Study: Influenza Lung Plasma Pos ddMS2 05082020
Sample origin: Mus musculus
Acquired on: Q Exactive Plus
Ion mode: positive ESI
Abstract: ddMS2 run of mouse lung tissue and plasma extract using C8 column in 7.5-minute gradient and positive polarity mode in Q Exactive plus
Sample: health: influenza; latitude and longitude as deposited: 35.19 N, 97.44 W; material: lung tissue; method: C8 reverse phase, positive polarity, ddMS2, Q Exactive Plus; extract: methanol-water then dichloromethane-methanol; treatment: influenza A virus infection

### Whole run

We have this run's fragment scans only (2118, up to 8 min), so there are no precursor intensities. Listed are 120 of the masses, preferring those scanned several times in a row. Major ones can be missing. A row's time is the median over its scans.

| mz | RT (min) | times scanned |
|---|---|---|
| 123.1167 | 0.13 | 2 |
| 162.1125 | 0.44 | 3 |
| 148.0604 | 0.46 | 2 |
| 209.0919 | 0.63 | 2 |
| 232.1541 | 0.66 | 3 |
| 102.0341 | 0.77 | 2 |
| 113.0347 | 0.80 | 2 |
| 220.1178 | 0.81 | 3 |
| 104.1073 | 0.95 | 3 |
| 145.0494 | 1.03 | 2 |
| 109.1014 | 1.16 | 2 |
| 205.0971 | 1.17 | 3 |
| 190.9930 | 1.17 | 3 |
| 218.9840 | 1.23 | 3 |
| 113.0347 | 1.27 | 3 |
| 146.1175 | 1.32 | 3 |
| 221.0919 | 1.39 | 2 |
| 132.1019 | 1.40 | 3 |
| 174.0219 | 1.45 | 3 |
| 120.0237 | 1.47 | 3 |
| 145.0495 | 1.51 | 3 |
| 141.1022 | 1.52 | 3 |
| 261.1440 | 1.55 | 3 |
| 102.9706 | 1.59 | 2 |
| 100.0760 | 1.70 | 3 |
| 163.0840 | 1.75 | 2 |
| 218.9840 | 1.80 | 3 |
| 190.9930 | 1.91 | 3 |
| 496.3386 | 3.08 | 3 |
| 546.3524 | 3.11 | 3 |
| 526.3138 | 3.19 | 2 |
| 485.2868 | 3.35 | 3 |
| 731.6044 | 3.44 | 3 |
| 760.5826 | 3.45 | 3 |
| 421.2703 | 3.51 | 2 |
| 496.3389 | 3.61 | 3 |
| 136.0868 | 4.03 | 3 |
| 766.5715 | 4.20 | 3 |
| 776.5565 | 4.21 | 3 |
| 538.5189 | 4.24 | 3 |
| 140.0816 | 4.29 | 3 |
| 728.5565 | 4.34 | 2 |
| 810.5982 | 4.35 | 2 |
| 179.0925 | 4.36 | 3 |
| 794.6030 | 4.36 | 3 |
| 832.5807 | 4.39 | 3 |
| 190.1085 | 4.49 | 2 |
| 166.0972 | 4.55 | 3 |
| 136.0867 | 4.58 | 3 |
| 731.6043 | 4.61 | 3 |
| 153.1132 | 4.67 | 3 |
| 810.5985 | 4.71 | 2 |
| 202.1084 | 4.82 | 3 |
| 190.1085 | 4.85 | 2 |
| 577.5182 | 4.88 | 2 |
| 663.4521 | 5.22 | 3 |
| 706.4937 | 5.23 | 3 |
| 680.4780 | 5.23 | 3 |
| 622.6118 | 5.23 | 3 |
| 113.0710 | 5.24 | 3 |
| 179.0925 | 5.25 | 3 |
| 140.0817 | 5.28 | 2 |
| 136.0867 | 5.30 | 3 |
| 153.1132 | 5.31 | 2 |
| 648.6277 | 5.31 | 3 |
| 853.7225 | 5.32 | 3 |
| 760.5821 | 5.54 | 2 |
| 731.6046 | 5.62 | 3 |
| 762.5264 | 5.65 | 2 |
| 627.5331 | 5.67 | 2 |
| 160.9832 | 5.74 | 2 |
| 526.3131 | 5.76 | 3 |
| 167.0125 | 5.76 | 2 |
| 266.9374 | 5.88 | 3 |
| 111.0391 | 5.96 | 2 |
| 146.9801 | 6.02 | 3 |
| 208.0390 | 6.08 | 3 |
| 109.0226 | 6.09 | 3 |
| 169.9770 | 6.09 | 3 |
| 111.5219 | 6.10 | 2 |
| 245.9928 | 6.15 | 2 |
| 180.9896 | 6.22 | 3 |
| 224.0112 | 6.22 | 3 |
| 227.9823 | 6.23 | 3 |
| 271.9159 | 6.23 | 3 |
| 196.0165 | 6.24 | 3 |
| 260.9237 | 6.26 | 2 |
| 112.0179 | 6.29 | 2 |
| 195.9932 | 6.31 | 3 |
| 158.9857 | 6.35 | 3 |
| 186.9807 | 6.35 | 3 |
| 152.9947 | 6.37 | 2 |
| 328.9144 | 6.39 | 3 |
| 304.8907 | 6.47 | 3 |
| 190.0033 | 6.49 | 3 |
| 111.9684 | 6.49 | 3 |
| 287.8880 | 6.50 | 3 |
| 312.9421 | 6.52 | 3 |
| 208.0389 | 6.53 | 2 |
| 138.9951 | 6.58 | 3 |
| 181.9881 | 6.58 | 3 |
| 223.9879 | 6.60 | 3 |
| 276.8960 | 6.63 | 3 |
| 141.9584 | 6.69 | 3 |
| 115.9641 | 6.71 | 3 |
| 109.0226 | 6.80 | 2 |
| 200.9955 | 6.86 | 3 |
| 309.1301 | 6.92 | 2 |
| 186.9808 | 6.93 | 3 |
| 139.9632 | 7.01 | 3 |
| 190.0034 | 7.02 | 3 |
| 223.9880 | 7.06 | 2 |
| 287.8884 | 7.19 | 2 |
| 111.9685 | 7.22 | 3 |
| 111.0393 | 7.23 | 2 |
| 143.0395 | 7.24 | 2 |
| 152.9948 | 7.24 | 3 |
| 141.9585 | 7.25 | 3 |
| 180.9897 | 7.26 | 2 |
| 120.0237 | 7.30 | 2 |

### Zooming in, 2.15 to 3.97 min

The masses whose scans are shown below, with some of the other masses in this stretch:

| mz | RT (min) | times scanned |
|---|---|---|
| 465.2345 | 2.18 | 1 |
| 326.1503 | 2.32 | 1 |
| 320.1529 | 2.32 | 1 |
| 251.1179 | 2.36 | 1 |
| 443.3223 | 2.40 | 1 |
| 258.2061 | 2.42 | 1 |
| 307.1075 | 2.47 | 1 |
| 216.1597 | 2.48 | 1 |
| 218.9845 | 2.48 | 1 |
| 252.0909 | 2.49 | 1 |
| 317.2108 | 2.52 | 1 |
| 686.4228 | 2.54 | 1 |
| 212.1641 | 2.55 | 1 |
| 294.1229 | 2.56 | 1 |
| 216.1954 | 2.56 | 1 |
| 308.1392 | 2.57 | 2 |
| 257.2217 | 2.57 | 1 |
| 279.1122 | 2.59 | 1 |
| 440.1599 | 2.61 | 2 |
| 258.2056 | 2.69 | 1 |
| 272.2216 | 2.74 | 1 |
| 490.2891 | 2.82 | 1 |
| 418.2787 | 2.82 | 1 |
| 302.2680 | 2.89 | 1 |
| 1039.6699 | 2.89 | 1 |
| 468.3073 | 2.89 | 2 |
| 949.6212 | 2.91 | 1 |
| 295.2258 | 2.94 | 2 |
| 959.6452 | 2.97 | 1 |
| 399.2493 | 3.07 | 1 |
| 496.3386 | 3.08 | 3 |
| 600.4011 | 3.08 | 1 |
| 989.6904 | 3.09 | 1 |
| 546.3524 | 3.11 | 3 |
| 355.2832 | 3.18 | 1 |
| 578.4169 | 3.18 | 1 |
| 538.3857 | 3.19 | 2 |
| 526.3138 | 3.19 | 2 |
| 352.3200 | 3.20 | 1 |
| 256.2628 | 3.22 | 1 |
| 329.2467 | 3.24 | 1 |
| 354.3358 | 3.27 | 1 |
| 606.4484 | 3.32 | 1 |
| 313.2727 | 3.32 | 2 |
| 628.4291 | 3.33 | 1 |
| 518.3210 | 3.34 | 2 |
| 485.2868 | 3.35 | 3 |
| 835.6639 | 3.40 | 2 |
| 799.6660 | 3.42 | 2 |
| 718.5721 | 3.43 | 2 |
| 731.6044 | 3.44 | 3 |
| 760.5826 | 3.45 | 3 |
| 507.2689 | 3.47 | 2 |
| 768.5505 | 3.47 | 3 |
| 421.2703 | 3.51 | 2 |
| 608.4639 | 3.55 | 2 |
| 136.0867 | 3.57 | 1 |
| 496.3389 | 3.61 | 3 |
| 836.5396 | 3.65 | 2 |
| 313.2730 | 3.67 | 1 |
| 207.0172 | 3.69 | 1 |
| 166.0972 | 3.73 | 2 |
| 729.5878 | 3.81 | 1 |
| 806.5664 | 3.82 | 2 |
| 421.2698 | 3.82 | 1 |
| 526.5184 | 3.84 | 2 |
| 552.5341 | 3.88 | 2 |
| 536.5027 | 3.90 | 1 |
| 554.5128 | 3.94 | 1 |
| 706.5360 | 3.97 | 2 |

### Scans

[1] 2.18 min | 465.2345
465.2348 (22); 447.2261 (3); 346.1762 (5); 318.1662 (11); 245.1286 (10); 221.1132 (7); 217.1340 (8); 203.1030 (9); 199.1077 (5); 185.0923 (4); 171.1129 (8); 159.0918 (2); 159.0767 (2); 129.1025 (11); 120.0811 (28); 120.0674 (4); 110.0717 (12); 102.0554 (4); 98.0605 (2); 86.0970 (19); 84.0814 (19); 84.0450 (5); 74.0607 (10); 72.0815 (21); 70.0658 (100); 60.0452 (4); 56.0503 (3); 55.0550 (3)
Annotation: Likely formula C22H32N4O7 ([M+H]+, ion C22H33N4O7+). Class: Polypeptides.
Fragment ions: m/z 465.2348 C22H33N4O7+ precursor; m/z 346.1762 C18H24N3O4+; m/z 318.1662 C13H24N3O6+; m/z 245.1286 C14H17N2O2+; m/z 221.1132 C8H17N2O5+; m/z 217.1340 C13H17N2O+; m/z 203.1030 C8H15N2O4+; m/z 199.1077 C9H15N2O3+; m/z 171.1129 C8H15N2O2+; m/z 129.1025 C6H13N2O+; m/z 120.0811 C8H10N+; m/z 110.0717 C5H8N3+; m/z 102.0554 C4H8NO2+; m/z 86.0970 C5H12N+; m/z 84.0814 C5H10N+; m/z 84.0450 C4H6NO+; m/z 74.0607 C3H8NO+; m/z 72.0815 C4H10N+; m/z 70.0658 C4H8N+
Candidates for C22H32N4O7 [M+H]+, with the chance of each: CC(O)C(NC(=O)C(NC(=O)C1CCCN1C(=O)C(N)Cc1ccccc1)C(C)O)C(=O)O (in silico) 0.20; not listed 0.80

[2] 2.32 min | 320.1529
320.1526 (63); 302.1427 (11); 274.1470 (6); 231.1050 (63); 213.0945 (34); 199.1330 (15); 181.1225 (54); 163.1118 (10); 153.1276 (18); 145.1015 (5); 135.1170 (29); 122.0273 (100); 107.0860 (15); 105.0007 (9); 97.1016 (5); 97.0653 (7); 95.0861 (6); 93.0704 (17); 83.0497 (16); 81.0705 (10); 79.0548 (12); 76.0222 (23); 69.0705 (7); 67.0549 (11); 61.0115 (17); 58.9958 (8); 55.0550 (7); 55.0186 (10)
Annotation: Likely formula C14H25NO5S ([M+H]+, ion C14H26NO5S+). Class: Carboxylic acids and derivatives.
Fragment ions: m/z 320.1526 C14H26NO5S+ precursor; m/z 302.1427 C14H24NO4S+ (H2O lost); m/z 274.1470 C13H24NO3S+ (CH2O2 lost); m/z 231.1050 C11H19O3S+ (C3H7NO2 lost); m/z 213.0945 C11H17O2S+; m/z 199.1330 C11H19O3+; m/z 181.1225 C11H17O2+; m/z 163.1118 C11H15O+; m/z 153.1276 C10H17O+; m/z 145.1015 C11H13+; m/z 135.1170 C10H15+; m/z 122.0273 C3H8NO2S+; m/z 107.0860 C8H11+; m/z 105.0007 C3H5O2S+; m/z 97.1016 C7H13+; m/z 97.0653 C6H9O+; m/z 95.0861 C7H11+; m/z 93.0704 C7H9+; m/z 83.0497 C5H7O+; m/z 81.0705 C6H9+; m/z 79.0548 C6H7+; m/z 76.0222 C2H6NS+; m/z 69.0705 C5H9+; m/z 67.0549 C5H7+; m/z 61.0115 C2H5S+; m/z 58.9958 C2H3S+; m/z 55.0550 C4H7+; m/z 55.0186 C3H3O+
Candidates for C14H25NO5S [M+H]+, with the chance of each: NC(CSC(CC=O)CCCCCCCC(=O)O)C(=O)O (in silico) 0.08; NC(CSCCC(=O)CCCCCCCC(=O)O)C(=O)O (in silico) 0.05; not listed 0.87

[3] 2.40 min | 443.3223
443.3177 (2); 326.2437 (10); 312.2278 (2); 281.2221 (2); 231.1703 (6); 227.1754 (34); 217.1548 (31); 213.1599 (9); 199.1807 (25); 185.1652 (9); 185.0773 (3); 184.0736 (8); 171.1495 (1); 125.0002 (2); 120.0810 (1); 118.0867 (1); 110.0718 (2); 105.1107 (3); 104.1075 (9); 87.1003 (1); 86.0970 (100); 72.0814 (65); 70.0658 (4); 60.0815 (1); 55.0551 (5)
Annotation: Likely formula C22H42N4O5 ([M+H]+, ion C22H43N4O5+). Class: Polypeptides.
Fragment ions: m/z 326.2437 C17H32N3O3+; m/z 231.1703 C11H23N2O3+; m/z 227.1754 C12H23N2O2+; m/z 217.1548 C10H21N2O3+; m/z 213.1599 C11H21N2O2+; m/z 199.1807 C11H23N2O+; m/z 185.1652 C10H21N2O+; m/z 104.1075 C5H14NO+; m/z 86.0970 C5H12N+; m/z 72.0814 C4H10N+; m/z 55.0551 C4H7+
Candidates for C22H42N4O5 [M+H]+, with the chance of each: CCC(C)C(N)C(=O)NC(C(=O)NC(C(=O)NC(C(=O)O)C(C)C)C(C)C)C(C)CC 0.20; CCC(C)C(NC(=O)C(N)CC(C)C)C(=O)NC(C(=O)NC(C(=O)O)C(C)C)C(C)C (in silico) 0.07; CCC(C)C(N)C(=O)NC(CC(C)C)C(=O)NC(C(=O)NC(C(=O)O)C(C)C)C(C)C (in silico) 0.04; not listed 0.69

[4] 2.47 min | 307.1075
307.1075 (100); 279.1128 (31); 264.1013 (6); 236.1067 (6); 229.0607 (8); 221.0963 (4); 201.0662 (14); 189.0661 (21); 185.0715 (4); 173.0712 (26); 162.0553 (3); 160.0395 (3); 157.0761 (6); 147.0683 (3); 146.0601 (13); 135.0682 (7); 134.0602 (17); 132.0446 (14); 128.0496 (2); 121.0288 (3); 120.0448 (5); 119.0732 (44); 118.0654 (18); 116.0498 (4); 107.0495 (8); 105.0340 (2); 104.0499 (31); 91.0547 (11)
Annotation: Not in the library, but it fragments like Piperafizine B (O=c1[nH]c(=Cc2ccccc2)c(=O)[nH]c1=Cc1ccccc1) offset by +15.9949 = +O. That gives C18H14N2O3 ([M+H]+). Reads as an extra oxygen (hydroxylated or oxidized form). The formula is firmer than the structure.
Fragment ions: m/z 307.1075 C18H15N2O3+ precursor; m/z 279.1128 C17H15N2O2+ (CO lost); m/z 229.0607 C12H9N2O3+ (C6H6 lost); m/z 221.0963 C16H13O+ (C2H2N2O2 lost); m/z 201.0662 C11H9N2O2+; m/z 189.0661 C10H9N2O2+; m/z 185.0715 C11H9N2O+; m/z 173.0712 C10H9N2O+; m/z 162.0553 C9H8NO2+; m/z 160.0395 C9H6NO2+; m/z 157.0761 C10H9N2+; m/z 146.0601 C9H8NO+; m/z 135.0682 C8H9NO+•; m/z 134.0602 C8H8NO+; m/z 132.0446 C8H6NO+; m/z 121.0288 C7H5O2+; m/z 120.0448 C7H6NO+; m/z 119.0732 C8H9N+•; m/z 118.0654 C8H8N+; m/z 116.0498 C8H6N+; m/z 107.0495 C7H7O+; m/z 105.0340 C7H5O+; m/z 104.0499 C7H6N+; m/z 91.0547 C7H7+

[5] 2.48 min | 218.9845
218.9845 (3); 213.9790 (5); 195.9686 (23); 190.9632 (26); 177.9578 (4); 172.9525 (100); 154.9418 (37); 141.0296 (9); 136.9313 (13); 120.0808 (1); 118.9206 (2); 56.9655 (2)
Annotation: Likely inorganic or metal-containing ion.

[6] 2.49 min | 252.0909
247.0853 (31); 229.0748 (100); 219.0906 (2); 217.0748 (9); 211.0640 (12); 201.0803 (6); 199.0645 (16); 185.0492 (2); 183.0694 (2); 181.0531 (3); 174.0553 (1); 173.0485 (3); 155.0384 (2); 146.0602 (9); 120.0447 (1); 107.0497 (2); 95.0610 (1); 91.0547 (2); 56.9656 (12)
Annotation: Likely metal adduct ion.

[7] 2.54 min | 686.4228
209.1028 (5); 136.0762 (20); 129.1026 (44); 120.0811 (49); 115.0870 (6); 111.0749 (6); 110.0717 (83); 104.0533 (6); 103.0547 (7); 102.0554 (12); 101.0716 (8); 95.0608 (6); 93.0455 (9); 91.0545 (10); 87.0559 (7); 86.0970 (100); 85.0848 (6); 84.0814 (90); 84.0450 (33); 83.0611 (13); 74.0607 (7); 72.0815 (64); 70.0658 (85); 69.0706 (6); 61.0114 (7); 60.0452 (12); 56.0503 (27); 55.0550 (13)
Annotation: Low-mass fragments fit 120.0811 C8H10N+, 115.0870 C5H11N2O+, 110.0717 C5H8N3+, 103.0547 C8H7+, 102.0554 C4H8NO2+, 101.0716 C4H9N2O+, 95.0608 C5H7N2+, 93.0455 C5H5N2+, 91.0545 C7H7+, 87.0559 C3H7N2O+, 86.0970 C5H12N+, 84.0814 C5H10N+, 84.0450 C4H6NO+, 83.0611 C4H7N2+, 74.0607 C3H8NO+, 72.0815 C4H10N+, 70.0658 C4H8N+, 69.0706 C5H9+, 60.0452 C2H6NO+, 56.0503 C3H6N+, 55.0550 C4H7+. Often a marker: 120.0811 (phenylalanine immonium), 110.0717 (histidine immonium), 84.0814 (lysine or pipecolate immonium); isomers are possible. No formula scored well. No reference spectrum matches.

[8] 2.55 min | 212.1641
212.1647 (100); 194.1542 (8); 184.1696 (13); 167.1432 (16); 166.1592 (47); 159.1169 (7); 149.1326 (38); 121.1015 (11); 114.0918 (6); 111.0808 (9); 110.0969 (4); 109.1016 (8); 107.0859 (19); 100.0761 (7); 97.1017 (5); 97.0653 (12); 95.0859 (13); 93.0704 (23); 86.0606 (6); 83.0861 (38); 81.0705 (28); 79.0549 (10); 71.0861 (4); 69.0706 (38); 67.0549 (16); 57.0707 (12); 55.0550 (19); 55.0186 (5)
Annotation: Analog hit: Dodecanedioic acid | O=C(O)CCCCCCCCCCC(=O)O | [M+H-H2O]+ | delta -0.9840 | +HN -O. That gives C12H22NO2+. Suggests O replaced by NH (such as acid to amide). Treat the relationship as a lead only.
Fragment ions: m/z 212.1647 C12H22NO2+ precursor; m/z 167.1432 C11H19O+ (CH3NO lost); m/z 166.1592 C11H20N+ (CH2O2 lost); m/z 159.1169 C12H15+ (2 H2O + NH3 lost); m/z 149.1326 C11H17+ (CH5NO2 lost); m/z 121.1015 C9H13+ (C3H9NO2 lost); m/z 114.0918 C6H12NO+ (C6H10O lost); m/z 111.0808 C7H11O+; m/z 110.0969 C7H12N+; m/z 109.1016 C8H13+; m/z 107.0859 C8H11+; m/z 97.1017 C7H13+; m/z 97.0653 C6H9O+; m/z 95.0859 C7H11+; m/z 93.0704 C7H9+; m/z 83.0861 C6H11+; m/z 81.0705 C6H9+; m/z 79.0549 C6H7+; m/z 71.0861 C5H11+; m/z 69.0706 C5H9+; m/z 67.0549 C5H7+; m/z 57.0707 C4H9+; m/z 55.0550 C4H7+

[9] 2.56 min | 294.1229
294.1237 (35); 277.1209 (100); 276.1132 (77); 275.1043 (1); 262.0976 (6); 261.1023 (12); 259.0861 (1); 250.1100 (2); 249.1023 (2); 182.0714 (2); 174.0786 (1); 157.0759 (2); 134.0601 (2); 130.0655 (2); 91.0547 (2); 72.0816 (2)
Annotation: Likely formula C17H15N3O2 ([M+H]+, ion C17H16N3O2+).
Fragment ions: m/z 294.1237 C17H16N3O2+ precursor; m/z 277.1209 C17H15N3O+•; m/z 276.1132 C17H14N3O+ (H2O lost); m/z 262.0976 C16H12N3O+ (CH4O lost)
Candidates for C17H15N3O2 [M+H]+, with the chance of each: 4-(6-benzyl-4-hydroxy-5-iminopyrazin-2-yl)phenol, N=c1c(Cc2ccccc2)nc(-c2ccc(O)cc2)cn1O 0.27; not listed 0.73

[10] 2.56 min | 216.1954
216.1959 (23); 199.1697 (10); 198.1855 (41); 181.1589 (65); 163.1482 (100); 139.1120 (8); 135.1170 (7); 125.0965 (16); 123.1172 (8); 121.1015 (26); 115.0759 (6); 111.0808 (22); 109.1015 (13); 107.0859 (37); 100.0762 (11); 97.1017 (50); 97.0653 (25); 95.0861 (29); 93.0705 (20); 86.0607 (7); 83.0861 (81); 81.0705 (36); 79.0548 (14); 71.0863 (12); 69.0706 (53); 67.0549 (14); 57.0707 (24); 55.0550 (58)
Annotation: Ion formula C12H26NO2+; adduct and structure open. Class: Fatty Acyls.
Fragment ions: m/z 216.1959 C12H26NO2+ precursor; m/z 199.1697 C12H23O2+ (NH3 lost); m/z 198.1855 C12H24NO+ (H2O lost); m/z 181.1589 C12H21O+ (H2O + NH3 lost); m/z 163.1482 C12H19+ (2 H2O + NH3 lost); m/z 139.1120 C9H15O+; m/z 135.1170 C10H15+; m/z 123.1172 C9H15+; m/z 121.1015 C9H13+; m/z 115.0759 C6H11O2+; m/z 111.0808 C7H11O+; m/z 109.1015 C8H13+; m/z 107.0859 C8H11+; m/z 100.0762 C5H10NO+; m/z 97.1017 C7H13+; m/z 97.0653 C6H9O+; m/z 95.0861 C7H11+; m/z 93.0705 C7H9+; m/z 86.0607 C4H8NO+; m/z 83.0861 C6H11+; m/z 81.0705 C6H9+; m/z 79.0548 C6H7+; m/z 71.0863 C5H11+; m/z 69.0706 C5H9+; m/z 67.0549 C5H7+; m/z 57.0707 C4H9+; m/z 55.0550 C4H7+

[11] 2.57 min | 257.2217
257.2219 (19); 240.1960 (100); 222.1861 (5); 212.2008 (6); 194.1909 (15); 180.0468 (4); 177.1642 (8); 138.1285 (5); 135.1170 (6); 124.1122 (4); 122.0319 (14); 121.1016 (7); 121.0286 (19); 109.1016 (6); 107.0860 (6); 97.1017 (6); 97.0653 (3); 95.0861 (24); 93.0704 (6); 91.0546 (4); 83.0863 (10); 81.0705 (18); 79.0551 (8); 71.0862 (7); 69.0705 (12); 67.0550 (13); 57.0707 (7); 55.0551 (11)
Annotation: Best ion formula, uncertain: C14H29N2O2+.
Fragment ions: m/z 257.2219 C14H29N2O2+ precursor; m/z 240.1960 C14H26NO2+ (NH3 lost); m/z 222.1861 C14H24NO+ (H2O + NH3 lost); m/z 212.2008 C13H26NO+ (CH3NO lost); m/z 194.1909 C13H24N+ (CH5NO2 lost); m/z 177.1642 C13H21+; m/z 138.1285 C9H16N+; m/z 135.1170 C10H15+; m/z 121.1016 C9H13+; m/z 109.1016 C8H13+; m/z 107.0860 C8H11+; m/z 97.1017 C7H13+; m/z 95.0861 C7H11+; m/z 93.0704 C7H9+; m/z 83.0863 C6H11+; m/z 81.0705 C6H9+; m/z 79.0551 C6H7+; m/z 71.0862 C5H11+; m/z 69.0705 C5H9+; m/z 67.0550 C5H7+; m/z 57.0707 C4H9+; m/z 55.0551 C4H7+
Candidates for C14H28N2O2 [M+H]+, with the chance of each: tetradecanediamide, NC(=O)CCCCCCCCCCCCC(N)=O 0.46; not listed 0.54

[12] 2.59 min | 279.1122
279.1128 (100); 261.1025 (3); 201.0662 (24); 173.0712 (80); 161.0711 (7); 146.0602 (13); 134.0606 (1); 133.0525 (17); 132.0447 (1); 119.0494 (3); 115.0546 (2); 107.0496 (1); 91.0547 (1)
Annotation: Likely formula C17H14N2O2 ([M+H]+, ion C17H15N2O2+).
Fragment ions: m/z 279.1128 C17H15N2O2+ precursor; m/z 201.0662 C11H9N2O2+ (C6H6 lost); m/z 173.0712 C10H9N2O+; m/z 161.0711 C9H9N2O+; m/z 146.0602 C9H8NO+; m/z 133.0525 C8H7NO+•
Candidates for C17H14N2O2 [M+H]+, with the chance of each: 3-benzyl-5-(4-hydroxyphenyl)-1H-pyrazin-2-one, O=c1[nH]cc(-c2ccc(O)cc2)nc1Cc1ccccc1 0.15; not listed 0.85

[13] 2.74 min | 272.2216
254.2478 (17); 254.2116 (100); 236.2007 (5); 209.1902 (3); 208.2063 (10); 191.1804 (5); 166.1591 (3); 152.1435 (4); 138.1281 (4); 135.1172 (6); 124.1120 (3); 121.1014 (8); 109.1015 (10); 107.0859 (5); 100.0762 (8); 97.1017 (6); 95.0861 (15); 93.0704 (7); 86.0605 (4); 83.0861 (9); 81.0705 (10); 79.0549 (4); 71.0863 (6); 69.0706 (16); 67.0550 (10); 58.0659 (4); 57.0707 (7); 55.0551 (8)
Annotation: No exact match. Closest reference: 2-hydroxypentadecanal oxime, CCCCCCCCCCCCCC(O)C=NO ([M+H]+ 258.2428), shifted by +13.9793 (+O -H2). Ion C15H30NO3+, neutral C15H29NO3. The scaffold is a hypothesis.
Fragment ions: m/z 254.2116 C15H28NO2+ (H2O lost); m/z 236.2007 C15H26NO+ (2 H2O lost); m/z 124.1120 C8H14N+; m/z 121.1014 C9H13+; m/z 109.1015 C8H13+; m/z 107.0859 C8H11+; m/z 100.0762 C5H10NO+; m/z 97.1017 C7H13+; m/z 95.0861 C7H11+; m/z 93.0704 C7H9+; m/z 86.0605 C4H8NO+; m/z 83.0861 C6H11+; m/z 81.0705 C6H9+; m/z 79.0549 C6H7+; m/z 71.0863 C5H11+; m/z 69.0706 C5H9+; m/z 67.0550 C5H7+; m/z 57.0707 C4H9+; m/z 55.0551 C4H7+

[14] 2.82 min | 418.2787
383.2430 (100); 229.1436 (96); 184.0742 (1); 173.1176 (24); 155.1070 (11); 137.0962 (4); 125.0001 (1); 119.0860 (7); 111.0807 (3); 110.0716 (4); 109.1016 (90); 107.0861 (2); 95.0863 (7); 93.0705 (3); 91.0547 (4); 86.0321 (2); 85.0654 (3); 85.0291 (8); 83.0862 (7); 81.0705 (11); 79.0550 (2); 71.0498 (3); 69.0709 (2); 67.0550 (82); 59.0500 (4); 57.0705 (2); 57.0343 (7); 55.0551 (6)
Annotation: Best ion formula, uncertain: C21H40NO7+.
Fragment ions: m/z 383.2430 C21H35O6+ (H2O + NH3 lost); m/z 229.1436 C12H21O4+; m/z 173.1176 C9H17O3+; m/z 155.1070 C9H15O2+; m/z 119.0860 C9H11+; m/z 109.1016 C8H13+; m/z 95.0863 C7H11+; m/z 91.0547 C7H7+; m/z 85.0291 C4H5O2+; m/z 83.0862 C6H11+; m/z 81.0705 C6H9+; m/z 67.0550 C5H7+; m/z 57.0343 C3H5O+; m/z 55.0551 C4H7+

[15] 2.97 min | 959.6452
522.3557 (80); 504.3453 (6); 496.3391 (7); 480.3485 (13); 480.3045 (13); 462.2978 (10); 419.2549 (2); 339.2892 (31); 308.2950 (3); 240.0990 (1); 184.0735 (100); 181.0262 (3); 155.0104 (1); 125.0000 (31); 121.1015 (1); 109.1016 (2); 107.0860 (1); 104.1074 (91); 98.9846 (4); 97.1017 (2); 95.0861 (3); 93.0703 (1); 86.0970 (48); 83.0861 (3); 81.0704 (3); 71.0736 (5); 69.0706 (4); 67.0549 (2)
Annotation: Low-mass fragments fit 104.1074 C5H14NO+, 86.0970 C5H12N+. Often a marker: 104.1074 (choline); isomers are possible. No formula scored well. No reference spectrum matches.

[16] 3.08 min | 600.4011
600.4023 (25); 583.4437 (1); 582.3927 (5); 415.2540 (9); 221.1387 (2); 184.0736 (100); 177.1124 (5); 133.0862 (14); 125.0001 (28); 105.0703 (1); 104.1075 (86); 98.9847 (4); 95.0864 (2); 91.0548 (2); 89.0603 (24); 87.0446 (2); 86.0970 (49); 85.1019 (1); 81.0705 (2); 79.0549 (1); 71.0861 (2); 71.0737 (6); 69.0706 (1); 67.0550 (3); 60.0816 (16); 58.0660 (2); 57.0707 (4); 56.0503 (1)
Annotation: Lipid: LPC 24:4 (C32H58NO7P, [M+H]+).
Fragment ions: m/z 600.4023 C32H59NO7P+ precursor; m/z 582.3927 C32H57NO6P+ (H2O lost); m/z 184.0736 C5H15NO4P+; m/z 125.0001 C2H6O4P+; m/z 104.1075 C5H14NO+; m/z 98.9847 H4O4P+; m/z 86.0970 C5H12N+; m/z 60.0816 C3H10N+; m/z 57.0707 C4H9+

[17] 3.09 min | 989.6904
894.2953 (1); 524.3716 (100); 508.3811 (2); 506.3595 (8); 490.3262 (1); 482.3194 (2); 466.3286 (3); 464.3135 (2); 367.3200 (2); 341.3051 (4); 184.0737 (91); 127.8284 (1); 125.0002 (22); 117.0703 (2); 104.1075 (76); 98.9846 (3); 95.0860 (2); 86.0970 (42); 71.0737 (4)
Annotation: Low-mass fragments fit 104.1075 C5H14NO+, 86.0970 C5H12N+. Often a marker: 104.1075 (choline); isomers are possible. No formula scored well. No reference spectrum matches.

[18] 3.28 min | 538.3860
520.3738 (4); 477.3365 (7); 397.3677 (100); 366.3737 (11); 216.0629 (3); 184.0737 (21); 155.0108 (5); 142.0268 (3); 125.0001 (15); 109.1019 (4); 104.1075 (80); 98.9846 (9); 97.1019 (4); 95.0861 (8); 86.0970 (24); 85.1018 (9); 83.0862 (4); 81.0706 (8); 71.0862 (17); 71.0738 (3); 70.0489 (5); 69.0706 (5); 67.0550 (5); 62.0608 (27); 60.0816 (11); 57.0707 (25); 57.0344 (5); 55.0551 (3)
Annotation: Ion formula C27H57NO7P+; adduct and structure open. Class: Glycerophospholipids.
Fragment ions: m/z 477.3365 C25H50O6P+ (C2H7NO lost); m/z 397.3677 C25H49O3+; m/z 366.3737 C24H48NO+; m/z 184.0737 C5H15NO4P+; m/z 155.0108 C3H8O5P+; m/z 125.0001 C2H6O4P+; m/z 104.1075 C5H14NO+; m/z 98.9846 H4O4P+; m/z 95.0861 C7H11+; m/z 86.0970 C5H12N+; m/z 85.1018 C6H13+; m/z 83.0862 C6H11+; m/z 81.0706 C6H9+; m/z 71.0862 C5H11+; m/z 69.0706 C5H9+; m/z 67.0550 C5H7+; m/z 62.0608 C2H8NO+; m/z 60.0816 C3H10N+; m/z 57.0707 C4H9+; m/z 57.0344 C3H5O+

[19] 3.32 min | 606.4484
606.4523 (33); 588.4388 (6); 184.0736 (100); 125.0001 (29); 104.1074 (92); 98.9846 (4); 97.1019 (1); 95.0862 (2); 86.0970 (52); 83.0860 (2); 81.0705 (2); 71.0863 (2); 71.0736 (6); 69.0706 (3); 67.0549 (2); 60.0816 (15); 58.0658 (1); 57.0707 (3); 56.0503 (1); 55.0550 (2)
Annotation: lysophosphatidylcholine; LPC 24:1; C32H64NO7P; [M+H]+.
Fragment ions: m/z 606.4523 C32H65NO7P+ precursor; m/z 588.4388 C32H63NO6P+ (H2O lost); m/z 184.0736 C5H15NO4P+; m/z 125.0001 C2H6O4P+; m/z 104.1074 C5H14NO+; m/z 86.0970 C5H12N+; m/z 60.0816 C3H10N+

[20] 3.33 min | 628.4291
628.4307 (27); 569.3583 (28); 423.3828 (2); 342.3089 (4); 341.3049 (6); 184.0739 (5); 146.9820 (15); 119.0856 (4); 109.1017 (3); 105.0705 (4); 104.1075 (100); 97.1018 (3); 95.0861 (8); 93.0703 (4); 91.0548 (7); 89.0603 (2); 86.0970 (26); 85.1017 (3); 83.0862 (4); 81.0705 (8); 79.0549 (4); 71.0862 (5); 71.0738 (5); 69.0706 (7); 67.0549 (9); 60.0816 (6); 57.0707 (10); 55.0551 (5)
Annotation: Comes out with scan 19, and together they fit one molecule, C32H64NO7P, as [M+H]+ there and [M+Na]+ here. Lipid LPC 24:1 (C32H64NO7P, [M+Na]+); chains and positions are not fixed.
Fragment ions: m/z 628.4307 C32H64NNaO7P+ precursor; m/z 569.3583 C29H55NaO7P+ (C3H9N lost); m/z 341.3049 C21H41O3+; m/z 146.9820 C2H5NaO4P+; m/z 105.0705 C8H9+; m/z 104.1075 C5H14NO+; m/z 95.0861 C7H11+; m/z 91.0548 C7H7+; m/z 86.0970 C5H12N+; m/z 83.0862 C6H11+; m/z 81.0705 C6H9+; m/z 71.0862 C5H11+; m/z 69.0706 C5H9+; m/z 67.0549 C5H7+; m/z 60.0816 C3H10N+; m/z 57.0707 C4H9+; m/z 55.0551 C4H7+

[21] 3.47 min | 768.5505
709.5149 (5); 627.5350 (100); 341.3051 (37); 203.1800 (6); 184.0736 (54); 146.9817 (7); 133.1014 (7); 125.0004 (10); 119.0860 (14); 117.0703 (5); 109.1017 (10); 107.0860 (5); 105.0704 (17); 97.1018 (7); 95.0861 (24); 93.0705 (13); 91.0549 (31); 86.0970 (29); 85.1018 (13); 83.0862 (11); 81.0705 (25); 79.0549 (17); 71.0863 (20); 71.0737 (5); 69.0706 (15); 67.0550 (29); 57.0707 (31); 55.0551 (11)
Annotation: Ion formula C43H79NO8P+; adduct and structure open. Class: Glycerophospholipids.
Fragment ions: m/z 627.5350 C41H71O4+; m/z 341.3051 C21H41O3+; m/z 203.1800 C15H23+; m/z 184.0736 C5H15NO4P+; m/z 133.1014 C10H13+; m/z 125.0004 C2H6O4P+; m/z 119.0860 C9H11+; m/z 117.0703 C9H9+; m/z 109.1017 C8H13+; m/z 107.0860 C8H11+; m/z 105.0704 C8H9+; m/z 97.1018 C7H13+; m/z 95.0861 C7H11+; m/z 93.0705 C7H9+; m/z 91.0549 C7H7+; m/z 86.0970 C5H12N+; m/z 85.1018 C6H13+; m/z 83.0862 C6H11+; m/z 81.0705 C6H9+; m/z 79.0549 C6H7+; m/z 71.0863 C5H11+; m/z 69.0706 C5H9+; m/z 67.0550 C5H7+; m/z 57.0707 C4H9+; m/z 55.0551 C4H7+

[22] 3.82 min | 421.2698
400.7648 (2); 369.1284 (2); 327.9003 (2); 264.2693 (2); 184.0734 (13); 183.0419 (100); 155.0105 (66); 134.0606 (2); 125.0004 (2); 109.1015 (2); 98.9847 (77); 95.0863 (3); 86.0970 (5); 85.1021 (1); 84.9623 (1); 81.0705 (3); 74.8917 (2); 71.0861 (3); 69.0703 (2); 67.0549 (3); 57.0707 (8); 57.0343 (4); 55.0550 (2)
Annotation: Best ion formula, uncertain: C21H42O6P+.
Fragment ions: m/z 183.0419 C5H12O5P+; m/z 155.0105 C3H8O5P+; m/z 98.9847 H4O4P+; m/z 57.0707 C4H9+

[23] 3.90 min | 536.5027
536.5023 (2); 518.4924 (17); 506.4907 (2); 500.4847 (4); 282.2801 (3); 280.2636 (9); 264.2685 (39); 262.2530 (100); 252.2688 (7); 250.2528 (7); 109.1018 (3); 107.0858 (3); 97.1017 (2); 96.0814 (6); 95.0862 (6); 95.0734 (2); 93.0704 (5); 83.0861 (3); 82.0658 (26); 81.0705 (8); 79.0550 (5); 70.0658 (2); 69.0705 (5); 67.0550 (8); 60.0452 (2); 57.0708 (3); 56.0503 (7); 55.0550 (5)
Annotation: Lipid: Cer 34:2;O2 (C34H65NO3, [M+H]+). Sum composition; the individual chains are not resolved.
Fragment ions: m/z 536.5023 C34H66NO3+ precursor; m/z 280.2636 C18H34NO+; m/z 264.2685 C18H34N+; m/z 262.2530 C18H32N+; m/z 252.2688 C17H34N+; m/z 250.2528 C17H32N+; m/z 96.0814 C6H10N+; m/z 95.0862 C7H11+; m/z 93.0704 C7H9+; m/z 82.0658 C5H8N+; m/z 81.0705 C6H9+; m/z 79.0550 C6H7+; m/z 69.0705 C5H9+; m/z 67.0550 C5H7+; m/z 56.0503 C3H6N+; m/z 55.0550 C4H7+

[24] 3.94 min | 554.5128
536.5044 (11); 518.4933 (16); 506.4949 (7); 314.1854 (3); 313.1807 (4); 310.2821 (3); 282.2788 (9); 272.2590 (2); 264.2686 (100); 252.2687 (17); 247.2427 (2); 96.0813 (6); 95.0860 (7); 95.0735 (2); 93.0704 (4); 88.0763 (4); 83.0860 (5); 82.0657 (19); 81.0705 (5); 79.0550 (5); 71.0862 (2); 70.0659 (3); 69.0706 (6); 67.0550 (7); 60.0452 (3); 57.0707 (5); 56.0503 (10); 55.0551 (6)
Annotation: Likely formula C34H67NO4 ([M+H]+, ion C34H68NO4+). Class: Sphingolipids.
Fragment ions: m/z 536.5044 C34H66NO3+ (H2O lost); m/z 518.4933 C34H64NO2+ (2 H2O lost); m/z 506.4949 C33H64NO2+ (CH4O2 lost); m/z 264.2686 C18H34N+; m/z 252.2687 C17H34N+; m/z 96.0813 C6H10N+; m/z 95.0860 C7H11+; m/z 93.0704 C7H9+; m/z 88.0763 C4H10NO+; m/z 83.0860 C6H11+; m/z 82.0657 C5H8N+; m/z 81.0705 C6H9+; m/z 79.0550 C6H7+; m/z 69.0706 C5H9+; m/z 67.0550 C5H7+; m/z 57.0707 C4H9+; m/z 56.0503 C3H6N+; m/z 55.0551 C4H7+

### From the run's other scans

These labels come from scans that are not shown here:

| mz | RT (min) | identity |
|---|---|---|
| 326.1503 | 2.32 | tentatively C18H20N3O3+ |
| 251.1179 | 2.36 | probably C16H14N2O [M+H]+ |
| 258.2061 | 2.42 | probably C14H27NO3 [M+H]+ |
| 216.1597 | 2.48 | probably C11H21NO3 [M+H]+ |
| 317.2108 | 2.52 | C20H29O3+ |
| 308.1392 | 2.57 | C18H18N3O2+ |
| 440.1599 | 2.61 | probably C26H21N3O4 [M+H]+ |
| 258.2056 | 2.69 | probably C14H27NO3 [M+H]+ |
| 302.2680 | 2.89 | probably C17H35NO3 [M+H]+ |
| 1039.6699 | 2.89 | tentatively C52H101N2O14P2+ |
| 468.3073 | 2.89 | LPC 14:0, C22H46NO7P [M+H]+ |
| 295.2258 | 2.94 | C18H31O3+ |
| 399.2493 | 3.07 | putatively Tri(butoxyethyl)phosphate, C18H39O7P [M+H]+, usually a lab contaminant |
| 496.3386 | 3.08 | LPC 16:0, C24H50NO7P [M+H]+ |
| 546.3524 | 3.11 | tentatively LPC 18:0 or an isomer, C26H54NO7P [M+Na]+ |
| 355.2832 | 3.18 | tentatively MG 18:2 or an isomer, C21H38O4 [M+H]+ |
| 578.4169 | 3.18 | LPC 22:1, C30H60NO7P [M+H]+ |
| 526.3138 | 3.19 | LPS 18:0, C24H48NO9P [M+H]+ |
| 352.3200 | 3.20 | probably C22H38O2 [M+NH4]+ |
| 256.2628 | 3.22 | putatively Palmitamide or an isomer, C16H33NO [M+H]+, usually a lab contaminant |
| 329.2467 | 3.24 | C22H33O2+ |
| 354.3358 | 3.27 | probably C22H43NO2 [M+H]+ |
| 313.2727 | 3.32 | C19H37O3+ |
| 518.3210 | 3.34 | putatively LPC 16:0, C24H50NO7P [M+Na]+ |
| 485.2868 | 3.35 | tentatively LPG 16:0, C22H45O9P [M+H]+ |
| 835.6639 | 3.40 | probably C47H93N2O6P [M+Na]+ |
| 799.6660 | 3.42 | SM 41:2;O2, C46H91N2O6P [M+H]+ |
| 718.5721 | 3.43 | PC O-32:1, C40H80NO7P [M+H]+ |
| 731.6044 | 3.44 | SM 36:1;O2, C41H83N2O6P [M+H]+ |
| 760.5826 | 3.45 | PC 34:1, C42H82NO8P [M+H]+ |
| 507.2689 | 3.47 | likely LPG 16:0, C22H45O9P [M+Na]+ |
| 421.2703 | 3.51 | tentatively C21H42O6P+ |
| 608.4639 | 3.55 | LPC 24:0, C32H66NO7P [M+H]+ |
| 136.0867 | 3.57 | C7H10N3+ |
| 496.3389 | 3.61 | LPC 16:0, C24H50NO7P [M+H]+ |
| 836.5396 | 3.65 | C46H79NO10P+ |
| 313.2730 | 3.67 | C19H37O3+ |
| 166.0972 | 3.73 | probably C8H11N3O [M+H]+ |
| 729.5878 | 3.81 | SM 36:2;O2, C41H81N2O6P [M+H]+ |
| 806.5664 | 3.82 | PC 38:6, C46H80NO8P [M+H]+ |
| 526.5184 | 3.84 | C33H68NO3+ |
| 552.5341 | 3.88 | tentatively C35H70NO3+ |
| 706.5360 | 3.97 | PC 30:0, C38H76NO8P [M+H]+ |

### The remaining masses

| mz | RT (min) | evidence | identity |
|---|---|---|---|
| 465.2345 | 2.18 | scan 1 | probably C22H32N4O7 [M+H]+ |
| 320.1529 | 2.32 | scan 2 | probably C14H25NO5S [M+H]+ |
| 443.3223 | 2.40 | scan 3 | probably C22H42N4O5 [M+H]+ |
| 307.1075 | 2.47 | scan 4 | probably C18H14N2O3 [M+H]+ |
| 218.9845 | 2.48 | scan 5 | probably an inorganic or metal-containing ion |
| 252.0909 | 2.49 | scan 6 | probably a metal adduct ion |
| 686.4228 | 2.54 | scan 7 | unassigned |
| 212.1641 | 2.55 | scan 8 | C12H22NO2+ |
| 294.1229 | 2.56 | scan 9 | probably C17H15N3O2 [M+H]+ |
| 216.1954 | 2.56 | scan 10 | C12H26NO2+ |
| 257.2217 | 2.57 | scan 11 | tentatively C14H29N2O2+ |
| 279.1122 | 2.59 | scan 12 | probably C17H14N2O2 [M+H]+ |
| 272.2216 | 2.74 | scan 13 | probably C15H29NO3 [M+H]+ |
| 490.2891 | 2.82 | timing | probably [M+Na]+ of the molecule that gives 468.3073 (LPC 14:0) |
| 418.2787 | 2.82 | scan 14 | tentatively C21H40NO7+ |
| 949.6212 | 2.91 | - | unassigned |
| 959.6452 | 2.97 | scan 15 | unassigned |
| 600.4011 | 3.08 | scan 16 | LPC 24:4, C32H58NO7P [M+H]+ |
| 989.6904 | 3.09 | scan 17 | unassigned |
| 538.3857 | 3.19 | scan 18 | C27H57NO7P+ |
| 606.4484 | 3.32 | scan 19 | LPC 24:1, C32H64NO7P [M+H]+ |
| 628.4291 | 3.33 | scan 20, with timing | probably [M+Na]+ of the molecule that gives 606.4484 (LPC 24:1) |
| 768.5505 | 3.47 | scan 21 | C43H79NO8P+ |
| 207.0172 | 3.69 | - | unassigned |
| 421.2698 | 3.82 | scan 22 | tentatively C21H42O6P+ |
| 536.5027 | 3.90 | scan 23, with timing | Cer 34:2;O2, C34H65NO3 [M+H]+, though it may just be [M+H-H2O]+ of the molecule that gives 554.5128 (C34H67NO4) |
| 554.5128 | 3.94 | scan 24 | probably C34H67NO4 [M+H]+ |

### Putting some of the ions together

- At 2.89 min, 2 masses probably come from one molecule, LPC 14:0 (C22H46NO7P): 468.3073 [M+H]+ and 490.2891 [M+Na]+.
- At 3.32 min, 2 masses probably come from one molecule, LPC 24:1 (C32H64NO7P): 606.4484 [M+H]+ and 628.4291 [M+Na]+.